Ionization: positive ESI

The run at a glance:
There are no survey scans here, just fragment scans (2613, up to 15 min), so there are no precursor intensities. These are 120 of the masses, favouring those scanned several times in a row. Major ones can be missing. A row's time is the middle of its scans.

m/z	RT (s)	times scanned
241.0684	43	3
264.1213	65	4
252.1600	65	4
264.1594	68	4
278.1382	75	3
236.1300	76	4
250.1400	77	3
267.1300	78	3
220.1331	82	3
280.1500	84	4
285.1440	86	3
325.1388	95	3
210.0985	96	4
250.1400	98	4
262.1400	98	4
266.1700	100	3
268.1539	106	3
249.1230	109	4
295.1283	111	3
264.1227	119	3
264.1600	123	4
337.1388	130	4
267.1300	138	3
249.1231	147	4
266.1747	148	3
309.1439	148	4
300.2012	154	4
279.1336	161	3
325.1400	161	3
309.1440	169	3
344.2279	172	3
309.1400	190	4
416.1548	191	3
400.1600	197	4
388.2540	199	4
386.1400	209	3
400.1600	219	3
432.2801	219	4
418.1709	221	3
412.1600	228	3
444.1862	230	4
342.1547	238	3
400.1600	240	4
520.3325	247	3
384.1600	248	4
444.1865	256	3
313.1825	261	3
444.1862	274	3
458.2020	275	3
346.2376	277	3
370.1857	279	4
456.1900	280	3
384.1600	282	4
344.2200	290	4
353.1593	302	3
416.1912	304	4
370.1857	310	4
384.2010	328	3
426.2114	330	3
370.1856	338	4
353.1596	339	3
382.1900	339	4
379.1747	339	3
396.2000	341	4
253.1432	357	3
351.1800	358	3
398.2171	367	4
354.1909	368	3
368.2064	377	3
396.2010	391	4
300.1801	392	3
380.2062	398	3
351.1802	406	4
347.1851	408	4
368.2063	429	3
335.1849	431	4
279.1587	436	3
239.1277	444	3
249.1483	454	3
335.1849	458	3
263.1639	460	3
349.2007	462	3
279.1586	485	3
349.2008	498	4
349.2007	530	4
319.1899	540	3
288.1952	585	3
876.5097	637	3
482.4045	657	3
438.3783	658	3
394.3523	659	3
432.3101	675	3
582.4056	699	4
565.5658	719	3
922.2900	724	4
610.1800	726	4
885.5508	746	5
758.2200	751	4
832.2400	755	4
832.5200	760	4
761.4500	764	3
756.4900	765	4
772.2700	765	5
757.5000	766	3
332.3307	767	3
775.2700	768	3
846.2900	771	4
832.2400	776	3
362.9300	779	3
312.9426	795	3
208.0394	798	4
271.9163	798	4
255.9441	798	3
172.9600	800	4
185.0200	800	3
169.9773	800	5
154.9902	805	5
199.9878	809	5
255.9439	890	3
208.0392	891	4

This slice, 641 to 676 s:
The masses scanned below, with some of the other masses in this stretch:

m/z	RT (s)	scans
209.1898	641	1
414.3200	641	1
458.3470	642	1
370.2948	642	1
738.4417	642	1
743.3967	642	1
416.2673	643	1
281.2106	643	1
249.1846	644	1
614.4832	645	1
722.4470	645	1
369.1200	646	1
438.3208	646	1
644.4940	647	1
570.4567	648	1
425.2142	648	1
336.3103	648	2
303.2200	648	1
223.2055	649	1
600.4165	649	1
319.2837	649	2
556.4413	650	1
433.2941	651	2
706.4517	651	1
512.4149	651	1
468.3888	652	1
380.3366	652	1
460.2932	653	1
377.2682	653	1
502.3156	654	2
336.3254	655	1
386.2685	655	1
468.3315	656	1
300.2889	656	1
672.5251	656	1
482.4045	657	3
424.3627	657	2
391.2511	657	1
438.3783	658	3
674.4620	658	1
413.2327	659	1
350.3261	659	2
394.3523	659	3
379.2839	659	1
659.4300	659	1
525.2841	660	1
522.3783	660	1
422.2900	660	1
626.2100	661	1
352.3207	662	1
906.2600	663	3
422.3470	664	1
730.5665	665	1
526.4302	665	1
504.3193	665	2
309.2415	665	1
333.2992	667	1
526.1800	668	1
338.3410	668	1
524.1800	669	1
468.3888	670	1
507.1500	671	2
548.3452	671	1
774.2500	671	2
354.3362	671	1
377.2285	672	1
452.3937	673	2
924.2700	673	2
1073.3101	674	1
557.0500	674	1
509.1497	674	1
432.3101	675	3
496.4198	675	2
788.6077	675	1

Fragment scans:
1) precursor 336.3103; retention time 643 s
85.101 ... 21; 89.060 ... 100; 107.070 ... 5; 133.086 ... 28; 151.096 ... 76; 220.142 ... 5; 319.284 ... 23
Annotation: Likely Triethylene Glycol Monododecyl Ether, CCCCCCCCCCCCOCCOCCOCCO or a close isomer (C18H38O4, [M+NH4]+). Confidence 0.72. Class: Organooxygen compounds.
Annotated peaks:
  319.284 C18H39O4+ (NH3 lost)
  151.096 C6H15O4+
  107.070 C4H11O3+
  85.101 C6H13+

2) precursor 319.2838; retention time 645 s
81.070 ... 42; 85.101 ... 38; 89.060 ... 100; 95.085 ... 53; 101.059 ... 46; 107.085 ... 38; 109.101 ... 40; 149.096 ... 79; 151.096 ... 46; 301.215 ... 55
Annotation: Elutes with scan 1, and together they fit one molecule, C18H38O4, as [M+NH4]+ there and [M+H]+ here. Likely Triethylene Glycol Monododecyl Ether, CCCCCCCCCCCCOCCOCCOCCO or a close isomer (C18H38O4, [M+H]+). Confidence 0.72. Class: Organooxygen compounds. A better scan would help confirm this.
Annotated peaks:
  151.096 C6H15O4+
  109.101 C8H13+
  107.085 C8H11+
  101.059 C5H9O2+
  95.085 C7H11+
  85.101 C6H13+
  81.070 C6H9+

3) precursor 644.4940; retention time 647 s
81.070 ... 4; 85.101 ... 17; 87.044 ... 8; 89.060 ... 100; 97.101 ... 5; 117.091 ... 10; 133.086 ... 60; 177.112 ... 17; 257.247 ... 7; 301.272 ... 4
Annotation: [M+NH4]+ of C32H66O11; a weak lead is CCCCCCCCCCCCOCCOCCOCCOCCOCCOCCOCCOCCOCCOCCO or something close to it. Confidence 0.66. Class: Organooxygen compounds.
Annotated peaks:
  301.272 C18H37O3+
  257.247 C16H33O2+
  177.112 C8H17O4+
  117.091 C6H13O2+
  97.101 C7H13+
  89.060 C4H9O2+
  87.044 C4H7O2+
  85.101 C6H13+
  81.070 C6H9+

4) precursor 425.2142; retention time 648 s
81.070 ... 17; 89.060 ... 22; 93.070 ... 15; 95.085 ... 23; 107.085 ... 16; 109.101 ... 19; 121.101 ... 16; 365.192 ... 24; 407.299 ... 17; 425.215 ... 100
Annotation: Tentative composition C20H34NaO8+. A better scan would help confirm this. Confidence 0.80.
Annotated peaks:
  425.215 precursor
  365.192 C18H30NaO6+ (C2H4O2 lost)
  109.101 C8H13+
  107.085 C8H11+
  95.085 C7H11+
  93.070 C7H9+
  89.060 C4H9O2+
  81.070 C6H9+

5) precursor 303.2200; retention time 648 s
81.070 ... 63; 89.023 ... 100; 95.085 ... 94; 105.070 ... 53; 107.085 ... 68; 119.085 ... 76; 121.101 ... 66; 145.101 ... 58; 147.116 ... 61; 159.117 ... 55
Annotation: Low-mass fragments fit 95.085 C7H11+, 89.023 C3H5O3+, 81.070 C6H9+.

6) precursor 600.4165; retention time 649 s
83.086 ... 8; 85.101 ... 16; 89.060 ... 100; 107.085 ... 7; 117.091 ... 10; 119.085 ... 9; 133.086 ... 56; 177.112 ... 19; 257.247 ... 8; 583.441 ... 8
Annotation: Low-mass fragments fit 119.085 C9H11+, 117.091 C6H13O2+, 107.085 C8H11+, 89.060 C4H9O2+, 85.101 C6H13+, 83.086 C6H11+.

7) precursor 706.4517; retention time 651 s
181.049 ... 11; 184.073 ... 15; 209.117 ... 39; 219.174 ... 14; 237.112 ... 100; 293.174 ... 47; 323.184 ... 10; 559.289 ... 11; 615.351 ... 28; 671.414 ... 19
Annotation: Tentative composition C39H64NO10+. Confidence 0.61.
Annotated peaks:
  671.414 C39H59O9+ (H2O + NH3 lost)
  323.184 C18H27O5+
  293.174 C17H25O4+
  237.112 C13H17O4+
  219.174 C15H23O+
  209.117 C12H17O3+
  181.049 C9H9O4+

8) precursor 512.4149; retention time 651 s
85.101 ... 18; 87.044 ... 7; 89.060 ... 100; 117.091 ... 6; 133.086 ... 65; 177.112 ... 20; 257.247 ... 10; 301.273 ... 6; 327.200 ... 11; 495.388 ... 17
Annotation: [M+NH4]+ of C26H54O8; a weak lead is Dodecylheptaglycol, CCCCCCCCCCCCOCCOCCOCCOCCOCCOCCOCCO or something close to it. Confidence 0.69. Class: Organooxygen compounds.
Annotated peaks:
  495.388 C26H55O8+ (NH3 lost)
  327.200 C14H31O8+
  257.247 C16H33O2+
  177.112 C8H17O4+
  117.091 C6H13O2+
  89.060 C4H9O2+
  87.044 C4H7O2+
  85.101 C6H13+

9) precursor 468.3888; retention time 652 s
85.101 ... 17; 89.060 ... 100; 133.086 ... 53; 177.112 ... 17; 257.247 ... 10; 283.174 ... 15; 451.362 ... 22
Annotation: Likely formula C24H50O7 ([M+NH4]+, ion C24H54NO7+). Confidence 0.82. Class: Organooxygen compounds.
Structure candidates for C24H50O7 [M+NH4]+, most likely first:
  Hexaethylene glycol monododecyl ether, CCCCCCCCCCCCOCCOCCOCCOCCOCCOCCO: 0.38
  CCCCCCCCCCC(C)OCCOCCOCCOCCOCCOCCO (in silico): 0.05
  something else: 0.57
Annotated peaks:
  451.362 C24H51O7+ (NH3 lost)
  283.174 C12H27O7+
  257.247 C16H33O2+
  85.101 C6H13+

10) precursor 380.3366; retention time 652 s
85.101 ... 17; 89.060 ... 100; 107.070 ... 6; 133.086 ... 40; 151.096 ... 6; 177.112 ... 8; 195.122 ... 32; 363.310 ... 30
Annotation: Likely 3,6,9,12-Tetraoxatetracosan-1-ol, CCCCCCCCCCCCOCCOCCOCCOCCO or a close isomer (C20H42O5, [M+NH4]+). Confidence 0.83. Class: Organooxygen compounds.
Annotated peaks:
  363.310 C20H43O5+ (NH3 lost)
  195.122 C8H19O5+
  151.096 C6H15O4+
  107.070 C4H11O3+
  85.101 C6H13+

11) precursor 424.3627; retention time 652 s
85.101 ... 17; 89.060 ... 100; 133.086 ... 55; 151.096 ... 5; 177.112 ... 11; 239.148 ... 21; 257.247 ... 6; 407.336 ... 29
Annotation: Likely Laureth-5, CCCCCCCCCCCCOCCOCCOCCOCCOCCO or a close isomer (C22H46O6, [M+NH4]+). Confidence 0.82.
Annotated peaks:
  407.336 C22H47O6+ (NH3 lost)
  239.148 C10H23O6+
  151.096 C6H15O4+
  85.101 C6H13+

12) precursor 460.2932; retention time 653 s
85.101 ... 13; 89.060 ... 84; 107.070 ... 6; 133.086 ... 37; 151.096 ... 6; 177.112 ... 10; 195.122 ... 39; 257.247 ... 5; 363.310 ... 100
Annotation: Likely CCCCCCCCCCCCOCCOCCOCCOCCOS(=O)(=O)O or a close isomer (C20H42O8S, [M+NH4]+). Confidence 0.75. Class: Organic sulfuric acids and derivatives.
Annotated peaks:
  363.310 C20H43O5+ (H3NO3S lost)
  257.247 C16H33O2+
  195.122 C8H19O5+
  177.112 C8H17O4+
  151.096 C6H15O4+
  107.070 C4H11O3+
  89.060 C4H9O2+
  85.101 C6H13+

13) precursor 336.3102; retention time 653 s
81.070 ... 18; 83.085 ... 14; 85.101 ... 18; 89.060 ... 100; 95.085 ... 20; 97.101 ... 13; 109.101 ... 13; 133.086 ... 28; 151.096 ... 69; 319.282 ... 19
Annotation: Likely Triethylene Glycol Monododecyl Ether, CCCCCCCCCCCCOCCOCCOCCO or a close isomer (C18H38O4, [M+NH4]+). Confidence 0.78. Class: Organooxygen compounds.
Annotated peaks:
  151.096 C6H15O4+
  109.101 C8H13+
  97.101 C7H13+
  95.085 C7H11+
  85.101 C6H13+
  83.085 C6H11+
  81.070 C6H9+

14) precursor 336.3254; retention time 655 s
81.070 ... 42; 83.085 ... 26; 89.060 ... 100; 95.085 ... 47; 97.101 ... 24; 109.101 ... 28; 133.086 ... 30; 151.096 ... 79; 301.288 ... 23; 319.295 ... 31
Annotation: Tentative composition C22H42NO+. Confidence 0.87.
Annotated peaks:
  301.288 C22H37+ (H2O + NH3 lost)
  109.101 C8H13+
  97.101 C7H13+
  95.085 C7H11+
  83.085 C6H11+
  81.070 C6H9+

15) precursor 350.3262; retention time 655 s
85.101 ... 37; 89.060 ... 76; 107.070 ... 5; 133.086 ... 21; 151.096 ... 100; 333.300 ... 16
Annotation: [M+NH4]+ of C19H40O4; a weak lead is 2-[2-(2-tridecoxyethoxy)ethoxy]ethanol, CCCCCCCCCCCCCOCCOCCOCCO or something close to it. Confidence 0.57. Class: Organooxygen compounds.
Annotated peaks:
  333.300 C19H41O4+ (NH3 lost)
  151.096 C6H15O4+
  107.070 C4H11O3+
  85.101 C6H13+

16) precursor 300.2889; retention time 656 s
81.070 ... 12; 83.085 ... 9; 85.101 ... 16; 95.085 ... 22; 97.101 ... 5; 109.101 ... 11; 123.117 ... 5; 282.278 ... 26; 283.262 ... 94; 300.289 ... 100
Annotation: Likely Palmitoylethanolamide, CCCCCCCCCCCCCCCC(=O)NCCO or a close isomer (C18H37NO2, [M+H]+). Confidence 0.76.
Annotated peaks:
  300.289 precursor
  283.262 C18H35O2+ (NH3 lost)
  282.278 C18H36NO+ (H2O lost)
  123.117 C9H15+
  109.101 C8H13+
  97.101 C7H13+
  95.085 C7H11+
  85.101 C6H13+
  83.085 C6H11+
  81.070 C6H9+

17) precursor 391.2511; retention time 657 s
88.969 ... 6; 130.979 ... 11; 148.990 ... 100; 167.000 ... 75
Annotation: Likely formula C20H38O5S ([M+H]+, ion C20H39O5S+). Confidence 0.88.
Structure candidates for C20H38O5S [M+H]+, most likely first:
  CCCCC(CC)COC(=O)CS(=O)CC(=O)OCC(CC)CCCC (in silico): 0.13
  bis(2-ethylhexyl) 2-hydroxysulfanylbutanedioate, CCCCC(CC)COC(=O)CC(SO)C(=O)OCC(CC)CCCC: 0.04
  something else: 0.83
Annotated peaks:
  167.000 C4H7O5S+
  148.990 C4H5O4S+
  130.979 C4H3O3S+
  88.969 C2HO2S+

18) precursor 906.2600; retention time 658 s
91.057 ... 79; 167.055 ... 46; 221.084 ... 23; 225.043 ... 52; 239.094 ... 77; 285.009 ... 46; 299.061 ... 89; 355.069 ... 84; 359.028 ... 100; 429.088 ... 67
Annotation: Likely siloxane background ion. Confidence 0.95.

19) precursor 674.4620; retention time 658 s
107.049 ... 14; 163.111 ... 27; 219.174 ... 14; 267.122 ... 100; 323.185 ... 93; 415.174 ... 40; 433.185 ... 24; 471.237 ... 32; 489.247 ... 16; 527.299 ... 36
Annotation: Likely CC(C)(C)c1cc(CCC(=O)OCC(CO)(CO)COC(=O)CCc2cc(C(C)(C)C)c(O)c(C(C)(C)C)c2)cc(C(C)(C)C)c1O (C39H60O8, [M+NH4]+). Confidence 0.77. Class: Benzene and substituted derivatives.
Structure candidates for C39H60O8 [M+NH4]+, most likely first:
  CC(C)(C)c1cc(CCC(=O)OCC(CO)(CO)COC(=O)CCc2cc(C(C)(C)C)c(O)c(C(C)(C)C)c2)cc(C(C)(C)C)c1O: 0.77
  something else: 0.23
Annotated peaks:
  489.247 C27H37O8+
  433.185 C23H29O8+
  323.185 C18H27O5+
  267.122 C14H19O5+
  219.174 C15H23O+
  163.111 C11H15O+
  107.049 C7H7O+ hydroxybenzyl

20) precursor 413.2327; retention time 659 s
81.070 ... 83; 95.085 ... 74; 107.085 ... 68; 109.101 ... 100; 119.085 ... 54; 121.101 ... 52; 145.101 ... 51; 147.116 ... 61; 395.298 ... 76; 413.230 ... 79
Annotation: Appears at about the same time as scan 17, and together they fit one molecule, C20H38O5S, as [M+H]+ there and [M+Na]+ here. The ion is then C20H38NaO5S+.
Annotated peaks:
  413.230 precursor
  147.116 C11H15+
  119.085 C9H11+
  109.101 C8H13+
  107.085 C8H11+
  95.085 C7H11+
  81.070 C6H9+

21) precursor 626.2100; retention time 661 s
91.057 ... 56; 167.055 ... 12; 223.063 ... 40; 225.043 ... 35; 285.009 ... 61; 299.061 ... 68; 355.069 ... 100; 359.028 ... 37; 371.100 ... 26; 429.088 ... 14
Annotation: Likely siloxane background ion. Confidence 0.95.

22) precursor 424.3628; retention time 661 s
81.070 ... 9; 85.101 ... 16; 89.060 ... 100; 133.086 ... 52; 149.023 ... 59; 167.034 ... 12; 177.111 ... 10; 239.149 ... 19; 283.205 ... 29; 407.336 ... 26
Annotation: [M+NH4]+ of C22H46O6; a weak lead is Laureth-5, CCCCCCCCCCCCOCCOCCOCCOCCOCCO or something close to it. A better scan would help confirm this. Confidence 0.64.
Annotated peaks:
  407.336 C22H47O6+ (NH3 lost)
  239.149 C10H23O6+
  85.101 C6H13+
  81.070 C6H9+

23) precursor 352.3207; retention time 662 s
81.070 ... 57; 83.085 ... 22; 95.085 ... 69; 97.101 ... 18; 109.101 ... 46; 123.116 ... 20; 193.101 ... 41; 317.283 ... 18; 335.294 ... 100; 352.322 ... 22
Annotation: Likely formula C22H38O2 ([M+NH4]+, ion C22H42NO2+). Confidence 0.75.
Annotated peaks:
  352.322 precursor
  335.294 C22H39O2+ (NH3 lost)
  317.283 C22H37O+ (H2O + NH3 lost)
  123.116 C9H15+
  109.101 C8H13+
  97.101 C7H13+
  95.085 C7H11+
  83.085 C6H11+
  81.070 C6H9+

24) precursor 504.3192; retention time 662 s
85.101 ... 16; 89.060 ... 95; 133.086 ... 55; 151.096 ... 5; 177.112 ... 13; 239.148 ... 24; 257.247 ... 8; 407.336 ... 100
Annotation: Likely C12-alkyl-5-ethoxy-sulfate, CCCCCCCCCCCCOCCOCCOCCOCCOCCOS(=O)(=O)O or a close isomer (C22H46O9S, [M+NH4]+). Confidence 0.74. Class: Organic sulfuric acids and derivatives.
Annotated peaks:
  407.336 C22H47O6+ (H3NO3S lost)
  257.247 C16H33O2+
  239.148 C10H23O6+
  177.112 C8H17O4+
  151.096 C6H15O4+
  89.060 C4H9O2+
  85.101 C6H13+

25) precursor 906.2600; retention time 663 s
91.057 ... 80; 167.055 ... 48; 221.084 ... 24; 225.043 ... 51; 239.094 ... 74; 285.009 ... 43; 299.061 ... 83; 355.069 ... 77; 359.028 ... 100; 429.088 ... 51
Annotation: Likely siloxane background ion. Confidence 0.95.

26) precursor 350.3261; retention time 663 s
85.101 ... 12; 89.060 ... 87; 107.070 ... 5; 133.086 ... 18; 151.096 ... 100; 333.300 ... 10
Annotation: [M+NH4]+ of C19H40O4; a weak lead is 2-[2-(2-tridecoxyethoxy)ethoxy]ethanol, CCCCCCCCCCCCCOCCOCCOCCO or something close to it. Confidence 0.56. Class: Organooxygen compounds.
Annotated peaks:
  333.300 C19H41O4+ (NH3 lost)
  151.096 C6H15O4+
  107.070 C4H11O3+
  85.101 C6H13+

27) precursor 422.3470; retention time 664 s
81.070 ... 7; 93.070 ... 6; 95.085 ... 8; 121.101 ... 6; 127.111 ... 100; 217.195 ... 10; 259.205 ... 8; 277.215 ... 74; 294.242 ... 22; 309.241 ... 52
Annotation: Tentative composition C22H48NO6+. A better scan would help confirm this. Confidence 0.79.
Structure candidates for C22H44O6 [M+NH4]+, most likely first:
  2-[2-[2-(2-dodecoxyethoxy)ethoxy]ethoxy]ethyl acetate, CCCCCCCCCCCCOCCOCCOCCOCCOC(C)=O: 0.17
  methyl 3-[2-[2-(2-dodecoxyethoxy)ethoxy]ethoxy]propanoate, CCCCCCCCCCCCOCCOCCOCCOCCC(=O)OC: 0.10
  something else: 0.73
Annotated peaks:
  309.241 C19H33O3+
  217.195 C16H25+
  127.111 C8H15O+
  95.085 C7H11+
  93.070 C7H9+
  81.070 C6H9+

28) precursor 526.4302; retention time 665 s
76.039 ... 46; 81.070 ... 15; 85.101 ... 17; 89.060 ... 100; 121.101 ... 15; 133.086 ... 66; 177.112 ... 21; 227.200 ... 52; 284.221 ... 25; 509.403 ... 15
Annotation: Tentative composition C27H60NO8+. A better scan would help confirm this. Confidence 0.70.
Annotated peaks:
  509.403 C27H57O8+ (NH3 lost)
  284.221 C16H30NO3+
  227.200 C14H27O2+
  85.101 C6H13+
  81.070 C6H9+

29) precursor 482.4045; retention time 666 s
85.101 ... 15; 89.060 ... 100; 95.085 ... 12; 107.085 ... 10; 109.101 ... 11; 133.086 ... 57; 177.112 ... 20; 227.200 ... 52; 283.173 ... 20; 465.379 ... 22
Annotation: Likely formula C25H52O7 ([M+NH4]+, ion C25H56NO7+). Confidence 0.92. Class: Organooxygen compounds. A better scan would help confirm this.
Annotated peaks:
  465.379 C25H53O7+ (NH3 lost)
  227.200 C14H27O2+
  109.101 C8H13+
  107.085 C8H11+
  95.085 C7H11+
  85.101 C6H13+

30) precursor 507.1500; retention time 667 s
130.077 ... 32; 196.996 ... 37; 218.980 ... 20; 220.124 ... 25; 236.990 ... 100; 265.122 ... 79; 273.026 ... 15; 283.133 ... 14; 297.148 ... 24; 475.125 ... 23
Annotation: Reads as calcium adduct ion (CaC15H35N2O12S+). Confidence 0.63.

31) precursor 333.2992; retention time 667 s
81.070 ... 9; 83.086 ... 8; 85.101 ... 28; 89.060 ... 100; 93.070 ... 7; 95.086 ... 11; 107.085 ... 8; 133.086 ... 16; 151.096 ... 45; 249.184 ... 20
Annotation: [M+H]+ of C19H40O4; a weak lead is 2-[2-(2-tridecoxyethoxy)ethoxy]ethanol, CCCCCCCCCCCCCOCCOCCOCCO or something close to it. Confidence 0.51. Class: Organooxygen compounds.
Structure candidates for C19H40O4 [M+H]+, most likely first:
  2-[2-(2-tridecoxyethoxy)ethoxy]ethanol, CCCCCCCCCCCCCOCCOCCOCCO: 0.27
  something else: 0.73
Annotated peaks:
  151.096 C6H15O4+
  107.085 C8H11+
  95.086 C7H11+
  93.070 C7H9+
  85.101 C6H13+
  83.086 C6H11+
  81.070 C6H9+

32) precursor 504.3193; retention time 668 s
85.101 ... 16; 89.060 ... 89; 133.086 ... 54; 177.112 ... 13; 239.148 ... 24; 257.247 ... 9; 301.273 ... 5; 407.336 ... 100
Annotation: Likely C12-alkyl-5-ethoxy-sulfate, CCCCCCCCCCCCOCCOCCOCCOCCOCCOS(=O)(=O)O or a close isomer (C22H46O9S, [M+NH4]+). Confidence 0.74. Class: Organic sulfuric acids and derivatives.
Annotated peaks:
  407.336 C22H47O6+ (H3NO3S lost)
  301.273 C18H37O3+
  257.247 C16H33O2+
  239.148 C10H23O6+
  177.112 C8H17O4+
  89.060 C4H9O2+
  85.101 C6H13+

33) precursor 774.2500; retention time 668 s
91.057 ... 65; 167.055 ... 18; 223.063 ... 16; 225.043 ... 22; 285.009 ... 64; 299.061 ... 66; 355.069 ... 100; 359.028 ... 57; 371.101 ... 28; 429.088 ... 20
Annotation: Likely siloxane background ion. Confidence 0.95.

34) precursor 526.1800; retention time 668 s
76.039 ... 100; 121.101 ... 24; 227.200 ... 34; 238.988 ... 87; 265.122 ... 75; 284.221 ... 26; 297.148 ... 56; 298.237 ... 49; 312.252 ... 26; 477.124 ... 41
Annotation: Low-mass fragments fit 76.039 C2H6NO2+.

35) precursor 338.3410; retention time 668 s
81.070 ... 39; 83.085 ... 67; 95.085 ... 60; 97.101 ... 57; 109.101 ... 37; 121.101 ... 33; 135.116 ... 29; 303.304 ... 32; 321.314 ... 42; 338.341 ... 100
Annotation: Likely formula C22H43NO ([M+H]+, ion C22H44NO+). Confidence 0.96. Class: Fatty Acyls.
Annotated peaks:
  338.341 precursor
  321.314 C22H41O+ (NH3 lost)
  303.304 C22H39+ (H2O + NH3 lost)
  135.116 C10H15+
  109.101 C8H13+
  97.101 C7H13+
  95.085 C7H11+
  83.085 C6H11+
  81.070 C6H9+

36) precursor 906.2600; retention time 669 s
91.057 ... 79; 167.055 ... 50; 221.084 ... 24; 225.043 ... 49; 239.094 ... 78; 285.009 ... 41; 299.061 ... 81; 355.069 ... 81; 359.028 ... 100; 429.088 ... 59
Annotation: Likely siloxane background ion. Confidence 0.95.

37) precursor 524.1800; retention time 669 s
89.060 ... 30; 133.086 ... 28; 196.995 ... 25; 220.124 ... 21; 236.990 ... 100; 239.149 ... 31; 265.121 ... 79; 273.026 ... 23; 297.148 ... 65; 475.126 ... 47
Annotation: Tentative formulas, best first: C21H34NO12S+ 0.55. If C21H34NO12S+: peaks explained: 475.126 C20H27O11S+, 297.148 C19H21O3+, 273.026 C7H13O9S+, 265.121 C18H17O2+, 239.149 C10H23O6+, 236.990 C3H9O10S+, 89.060 C4H9O2+.

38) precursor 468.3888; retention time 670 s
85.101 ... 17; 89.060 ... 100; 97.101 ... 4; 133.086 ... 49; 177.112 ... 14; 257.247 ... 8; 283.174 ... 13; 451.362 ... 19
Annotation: Likely formula C24H50O7 ([M+NH4]+, ion C24H54NO7+). Confidence 0.81. Class: Organooxygen compounds.
Structure candidates for C24H50O7 [M+NH4]+, most likely first:
  Hexaethylene glycol monododecyl ether, CCCCCCCCCCCCOCCOCCOCCOCCOCCOCCO: 0.38
  CCCCCCCCCCC(C)OCCOCCOCCOCCOCCOCCO (in silico): 0.05
  something else: 0.57
Annotated peaks:
  451.362 C24H51O7+ (NH3 lost)
  283.174 C12H27O7+
  257.247 C16H33O2+
  97.101 C7H13+
  85.101 C6H13+

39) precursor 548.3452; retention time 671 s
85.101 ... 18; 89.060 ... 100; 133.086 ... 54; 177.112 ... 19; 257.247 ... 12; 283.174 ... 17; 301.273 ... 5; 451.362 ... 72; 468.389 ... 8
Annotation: [M+NH4]+ of C24H50O10S; a weak lead is CCCCCCCCCCCCOCCOCCOCCOCCOCCOCCOS(=O)(=O)O or something close to it. Confidence 0.70. Class: Organic sulfuric acids and derivatives.
Annotated peaks:
  451.362 C24H51O7+ (H3NO3S lost)
  301.273 C18H37O3+
  283.174 C12H27O7+
  257.247 C16H33O2+
  177.112 C8H17O4+
  89.060 C4H9O2+
  85.101 C6H13+

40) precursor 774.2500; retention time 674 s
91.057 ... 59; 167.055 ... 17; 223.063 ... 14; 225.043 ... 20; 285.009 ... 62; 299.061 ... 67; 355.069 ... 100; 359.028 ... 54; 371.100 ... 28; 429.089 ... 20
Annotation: Likely siloxane background ion. Confidence 0.95.

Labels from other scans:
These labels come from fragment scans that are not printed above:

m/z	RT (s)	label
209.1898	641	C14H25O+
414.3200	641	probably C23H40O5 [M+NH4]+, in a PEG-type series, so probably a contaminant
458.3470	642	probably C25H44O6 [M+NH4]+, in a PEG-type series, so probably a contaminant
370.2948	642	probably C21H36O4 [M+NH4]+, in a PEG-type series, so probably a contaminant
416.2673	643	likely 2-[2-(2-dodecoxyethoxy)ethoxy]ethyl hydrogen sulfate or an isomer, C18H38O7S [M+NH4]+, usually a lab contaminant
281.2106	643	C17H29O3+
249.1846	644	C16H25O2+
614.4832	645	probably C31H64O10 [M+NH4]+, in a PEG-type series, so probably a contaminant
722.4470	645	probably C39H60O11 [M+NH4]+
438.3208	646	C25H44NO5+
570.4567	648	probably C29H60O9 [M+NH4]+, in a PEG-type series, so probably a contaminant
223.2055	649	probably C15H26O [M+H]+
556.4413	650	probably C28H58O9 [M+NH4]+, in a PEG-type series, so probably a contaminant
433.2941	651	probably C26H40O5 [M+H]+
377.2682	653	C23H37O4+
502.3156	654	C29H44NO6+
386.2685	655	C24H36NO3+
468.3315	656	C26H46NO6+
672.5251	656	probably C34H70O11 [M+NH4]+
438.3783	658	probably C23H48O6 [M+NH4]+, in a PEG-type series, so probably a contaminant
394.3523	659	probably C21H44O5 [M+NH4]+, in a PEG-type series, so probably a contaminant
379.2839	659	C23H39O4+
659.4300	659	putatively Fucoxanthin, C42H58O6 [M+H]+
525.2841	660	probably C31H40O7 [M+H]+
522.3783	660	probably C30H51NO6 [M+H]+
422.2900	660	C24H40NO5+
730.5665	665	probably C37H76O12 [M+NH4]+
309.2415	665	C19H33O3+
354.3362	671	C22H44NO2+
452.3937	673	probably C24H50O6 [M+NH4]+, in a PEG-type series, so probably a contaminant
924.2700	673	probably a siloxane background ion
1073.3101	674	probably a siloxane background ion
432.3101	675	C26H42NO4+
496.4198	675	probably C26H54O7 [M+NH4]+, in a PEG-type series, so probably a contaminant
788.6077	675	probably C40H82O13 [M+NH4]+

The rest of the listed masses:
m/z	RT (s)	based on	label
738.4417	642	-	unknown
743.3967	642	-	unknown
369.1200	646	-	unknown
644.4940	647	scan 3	tentatively CCCCCCCCCCCCOCCOCCOCCOCCOCCOCCOCCOCCOCCOCCO or an isomer, C32H66O11 [M+NH4]+, usually a lab contaminant
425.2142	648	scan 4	tentatively C20H34NaO8+
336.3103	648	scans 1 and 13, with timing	probably [M+NH4]+ of the molecule that gives 319.2837 (likely Triethylene Glycol Monododecyl Ether or an isomer), usually a lab contaminant
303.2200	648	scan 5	unknown
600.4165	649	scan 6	unknown
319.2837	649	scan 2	likely Triethylene Glycol Monododecyl Ether or an isomer, C18H38O4 [M+H]+, usually a lab contaminant
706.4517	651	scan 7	tentatively C39H64NO10+
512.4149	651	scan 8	tentatively Dodecylheptaglycol or an isomer, C26H54O8 [M+NH4]+, usually a lab contaminant
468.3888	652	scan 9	probably C24H50O7 [M+NH4]+, in a PEG-type series, so probably a contaminant
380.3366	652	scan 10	likely 3,6,9,12-Tetraoxatetracosan-1-ol or an isomer, C20H42O5 [M+NH4]+, usually a lab contaminant
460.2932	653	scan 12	likely CCCCCCCCCCCCOCCOCCOCCOCCOS(=O)(=O)O or an isomer, C20H42O8S [M+NH4]+, usually a lab contaminant
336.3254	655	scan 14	tentatively C22H42NO+
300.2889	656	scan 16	likely Palmitoylethanolamide or an isomer, C18H37NO2 [M+H]+
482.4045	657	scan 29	probably C25H52O7 [M+NH4]+, in a PEG-type series, so probably a contaminant
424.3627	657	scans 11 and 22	likely Laureth-5 or an isomer, C22H46O6 [M+NH4]+, usually a lab contaminant
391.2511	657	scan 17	probably C20H38O5S [M+H]+
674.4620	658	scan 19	likely CC(C)(C)c1cc(CCC(=O)OCC(CO)(CO)COC(=O)CCc2cc(C(C)(C)C)c(O)c(C(C)(C)C)c2)cc(C(C)(C)C)c1O, C39H60O8 [M+NH4]+, usually a lab contaminant
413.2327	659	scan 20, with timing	probably [M+Na]+ of the molecule that gives 391.2511 (C20H38O5S)
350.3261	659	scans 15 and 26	tentatively 2-[2-(2-tridecoxyethoxy)ethoxy]ethanol or an isomer, C19H40O4 [M+NH4]+, usually a lab contaminant
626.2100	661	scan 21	probably a siloxane background ion
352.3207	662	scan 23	probably C22H38O2 [M+NH4]+
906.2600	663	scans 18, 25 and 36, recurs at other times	probably a siloxane background ion (perhaps background, or a peak's tail)
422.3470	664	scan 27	tentatively C22H48NO6+
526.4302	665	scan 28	tentatively C27H60NO8+, in a PEG-type series, so probably a contaminant
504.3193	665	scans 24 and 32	likely C12-alkyl-5-ethoxy-sulfate or an isomer, C22H46O9S [M+NH4]+, usually a lab contaminant
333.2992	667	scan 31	tentatively 2-[2-(2-tridecoxyethoxy)ethoxy]ethanol or an isomer, C19H40O4 [M+H]+, usually a lab contaminant
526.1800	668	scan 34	unknown
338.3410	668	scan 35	probably C22H43NO [M+H]+
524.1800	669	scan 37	unknown
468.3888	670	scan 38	probably C24H50O7 [M+NH4]+, in a PEG-type series, so probably a contaminant
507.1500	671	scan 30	probably a calcium adduct ion
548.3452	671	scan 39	tentatively CCCCCCCCCCCCOCCOCCOCCOCCOCCOCCOS(=O)(=O)O or an isomer, C24H50O10S [M+NH4]+, usually a lab contaminant
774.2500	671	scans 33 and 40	probably a siloxane background ion
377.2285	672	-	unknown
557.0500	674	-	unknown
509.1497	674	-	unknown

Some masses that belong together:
- At 649 s, 2 masses probably come from one molecule, likely Triethylene Glycol Monododecyl Ether or an isomer (C18H38O4), usually a lab contaminant: 319.2837 [M+H]+ and 336.3103 [M+NH4]+.
- At 657 s, 2 masses probably come from one molecule, C20H38O5S: 391.2511 [M+H]+ and 413.2327 [M+Na]+.